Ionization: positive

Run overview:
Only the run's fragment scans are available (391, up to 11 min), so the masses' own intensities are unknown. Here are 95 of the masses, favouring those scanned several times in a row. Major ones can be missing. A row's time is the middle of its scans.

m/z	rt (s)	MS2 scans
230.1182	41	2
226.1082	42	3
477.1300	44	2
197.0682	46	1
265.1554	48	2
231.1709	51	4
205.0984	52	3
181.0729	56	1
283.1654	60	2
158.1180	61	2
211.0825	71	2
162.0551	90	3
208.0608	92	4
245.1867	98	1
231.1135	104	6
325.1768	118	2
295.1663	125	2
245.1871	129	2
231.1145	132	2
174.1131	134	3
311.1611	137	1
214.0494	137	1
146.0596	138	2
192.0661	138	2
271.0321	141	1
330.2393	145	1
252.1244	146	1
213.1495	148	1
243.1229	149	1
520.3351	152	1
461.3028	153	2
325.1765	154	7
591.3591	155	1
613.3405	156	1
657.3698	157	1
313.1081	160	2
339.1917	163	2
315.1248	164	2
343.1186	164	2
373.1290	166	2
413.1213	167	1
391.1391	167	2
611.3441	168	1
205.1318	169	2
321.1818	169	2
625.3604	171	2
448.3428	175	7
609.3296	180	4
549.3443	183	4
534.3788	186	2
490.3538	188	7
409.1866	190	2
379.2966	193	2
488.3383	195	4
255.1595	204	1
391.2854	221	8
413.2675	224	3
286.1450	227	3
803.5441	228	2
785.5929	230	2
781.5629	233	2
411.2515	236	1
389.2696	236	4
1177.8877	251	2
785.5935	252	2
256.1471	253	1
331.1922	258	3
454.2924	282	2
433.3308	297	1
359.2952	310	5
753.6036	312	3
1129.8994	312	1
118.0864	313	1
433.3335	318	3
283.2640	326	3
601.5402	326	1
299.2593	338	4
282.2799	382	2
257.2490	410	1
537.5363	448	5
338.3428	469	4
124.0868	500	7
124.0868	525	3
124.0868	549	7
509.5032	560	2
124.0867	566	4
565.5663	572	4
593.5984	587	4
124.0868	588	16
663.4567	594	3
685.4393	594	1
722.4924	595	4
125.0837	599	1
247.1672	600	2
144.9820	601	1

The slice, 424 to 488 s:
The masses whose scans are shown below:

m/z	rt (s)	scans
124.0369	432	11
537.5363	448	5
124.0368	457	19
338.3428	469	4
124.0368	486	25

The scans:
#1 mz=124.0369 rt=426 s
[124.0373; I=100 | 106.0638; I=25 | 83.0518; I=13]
Best ion formula, uncertain: C4H7NNaO2+. A better scan would help confirm this.

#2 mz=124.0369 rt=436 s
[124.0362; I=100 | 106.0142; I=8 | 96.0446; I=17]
Best ion formula, uncertain: C4H7NNaO2+. A better scan would help confirm this.

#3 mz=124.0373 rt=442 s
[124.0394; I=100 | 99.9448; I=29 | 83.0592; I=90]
Best ion formula, uncertain: C4H7NNaO2+. A better scan would help confirm this.

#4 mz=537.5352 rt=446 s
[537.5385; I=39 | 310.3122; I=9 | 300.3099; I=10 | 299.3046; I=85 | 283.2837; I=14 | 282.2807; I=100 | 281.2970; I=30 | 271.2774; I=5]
Tentatively N-[2-(hexadecanoylamino)ethyl]hexadecanamide, CCCCCCCCCCCCCCCC(=O)NCCNC(=O)CCCCCCCCCCCCCCC or a related isomer (C34H68N2O2, [M+H]+). A better scan would help confirm this. Estimated probability 0.63.
Peak assignments:
- 282.2807 = C18H36NO+
- 299.3046 = C18H39N2O+
- 310.3122 = C20H40NO+
- 537.5385 = C34H69N2O2+ precursor

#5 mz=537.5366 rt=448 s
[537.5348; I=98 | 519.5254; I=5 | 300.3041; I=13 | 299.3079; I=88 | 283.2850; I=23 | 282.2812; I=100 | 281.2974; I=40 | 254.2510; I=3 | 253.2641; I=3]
Ion formula C34H69N2O2+; adduct and structure open. A better scan would help confirm this.

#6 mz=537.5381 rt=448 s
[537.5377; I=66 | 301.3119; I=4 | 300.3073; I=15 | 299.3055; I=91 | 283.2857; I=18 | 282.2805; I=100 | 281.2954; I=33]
Tentatively N-[2-(hexadecanoylamino)ethyl]hexadecanamide, CCCCCCCCCCCCCCCC(=O)NCCNC(=O)CCCCCCCCCCCCCCC or a related isomer (C34H68N2O2, [M+H]+). Estimated probability 0.66.
Peak assignments:
- 281.2954 = C18H37N2+
- 282.2805 = C18H36NO+
- 299.3055 = C18H39N2O+
- 537.5377 = C34H69N2O2+ precursor

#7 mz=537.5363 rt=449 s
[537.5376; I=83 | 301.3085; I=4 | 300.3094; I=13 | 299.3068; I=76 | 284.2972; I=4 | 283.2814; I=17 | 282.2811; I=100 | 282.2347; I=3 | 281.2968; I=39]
Ion formula C34H69N2O2+; adduct and structure open. A better scan would help confirm this.

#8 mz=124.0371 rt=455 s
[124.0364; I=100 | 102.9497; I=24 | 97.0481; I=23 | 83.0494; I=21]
Best ion formula, uncertain: C4H7NNaO2+. A better scan would help confirm this.

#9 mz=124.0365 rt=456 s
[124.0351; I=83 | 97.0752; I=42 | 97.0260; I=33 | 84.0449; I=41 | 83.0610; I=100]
Best ion formula, uncertain: C4H7NNaO2+. A better scan would help confirm this.

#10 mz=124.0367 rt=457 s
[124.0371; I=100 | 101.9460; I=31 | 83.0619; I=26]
Best ion formula, uncertain: C4H7NNaO2+. A better scan would help confirm this.

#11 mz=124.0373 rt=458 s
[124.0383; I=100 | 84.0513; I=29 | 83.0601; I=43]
Best ion formula, uncertain: C4H7NNaO2+. A better scan would help confirm this.

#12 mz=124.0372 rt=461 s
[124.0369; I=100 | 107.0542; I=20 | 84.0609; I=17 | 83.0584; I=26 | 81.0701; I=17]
Best ion formula, uncertain: C4H7NNaO2+. A better scan would help confirm this.

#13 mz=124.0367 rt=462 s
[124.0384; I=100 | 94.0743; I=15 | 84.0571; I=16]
Best ion formula, uncertain: C4H7NNaO2+. A better scan would help confirm this.

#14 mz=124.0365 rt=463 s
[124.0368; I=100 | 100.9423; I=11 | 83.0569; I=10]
Best ion formula, uncertain: C4H7NNaO2+. A better scan would help confirm this.

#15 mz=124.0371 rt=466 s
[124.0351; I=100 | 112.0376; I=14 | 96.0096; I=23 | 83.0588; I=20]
Best ion formula, uncertain: C4H7NNaO2+. A better scan would help confirm this.

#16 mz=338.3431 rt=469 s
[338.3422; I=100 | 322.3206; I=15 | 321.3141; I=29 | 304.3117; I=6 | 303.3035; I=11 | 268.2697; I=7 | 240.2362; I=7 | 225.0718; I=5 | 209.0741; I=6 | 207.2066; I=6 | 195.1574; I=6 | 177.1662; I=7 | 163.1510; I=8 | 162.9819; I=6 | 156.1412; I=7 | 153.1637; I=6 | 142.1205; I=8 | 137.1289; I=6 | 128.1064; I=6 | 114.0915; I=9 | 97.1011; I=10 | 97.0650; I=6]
Likely formula C22H43NO ([M+H]+, ion C22H44NO+).

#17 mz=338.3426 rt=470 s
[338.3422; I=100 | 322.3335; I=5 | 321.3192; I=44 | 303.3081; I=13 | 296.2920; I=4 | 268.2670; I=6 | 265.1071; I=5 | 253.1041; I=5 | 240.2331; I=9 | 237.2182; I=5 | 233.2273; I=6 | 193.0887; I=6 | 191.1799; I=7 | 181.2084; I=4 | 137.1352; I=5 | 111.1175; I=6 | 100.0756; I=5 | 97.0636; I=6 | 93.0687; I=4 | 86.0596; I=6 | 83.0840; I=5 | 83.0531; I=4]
Ion formula C22H44NO+; adduct and structure open.

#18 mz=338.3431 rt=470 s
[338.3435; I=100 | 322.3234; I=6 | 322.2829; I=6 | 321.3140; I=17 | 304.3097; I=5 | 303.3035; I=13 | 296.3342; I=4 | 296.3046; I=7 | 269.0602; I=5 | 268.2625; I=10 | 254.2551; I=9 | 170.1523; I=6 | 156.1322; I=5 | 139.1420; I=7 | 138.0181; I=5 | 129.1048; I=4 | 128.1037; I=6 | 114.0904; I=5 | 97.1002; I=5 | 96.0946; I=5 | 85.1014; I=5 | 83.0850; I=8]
A weak lead: FA 22:1 amide, C22H43NO, [M+H]+.

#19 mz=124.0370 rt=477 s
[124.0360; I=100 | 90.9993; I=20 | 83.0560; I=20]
Best ion formula, uncertain: C4H7NNaO2+. A better scan would help confirm this.

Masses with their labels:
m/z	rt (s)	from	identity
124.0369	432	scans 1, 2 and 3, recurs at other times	tentatively C4H7NNaO2+ (perhaps background, or a peak's tail)
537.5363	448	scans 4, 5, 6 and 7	tentatively N-[2-(hexadecanoylamino)ethyl]hexadecanamide or an isomer, C34H68N2O2 [M+H]+, usually a lab contaminant
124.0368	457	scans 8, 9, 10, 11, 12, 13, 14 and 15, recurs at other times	tentatively C4H7NNaO2+ (perhaps background, or a peak's tail)
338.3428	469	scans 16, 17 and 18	tentatively FA 22:1 amide, C22H43NO [M+H]+, usually a lab contaminant
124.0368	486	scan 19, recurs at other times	tentatively C4H7NNaO2+ (perhaps background, or a peak's tail)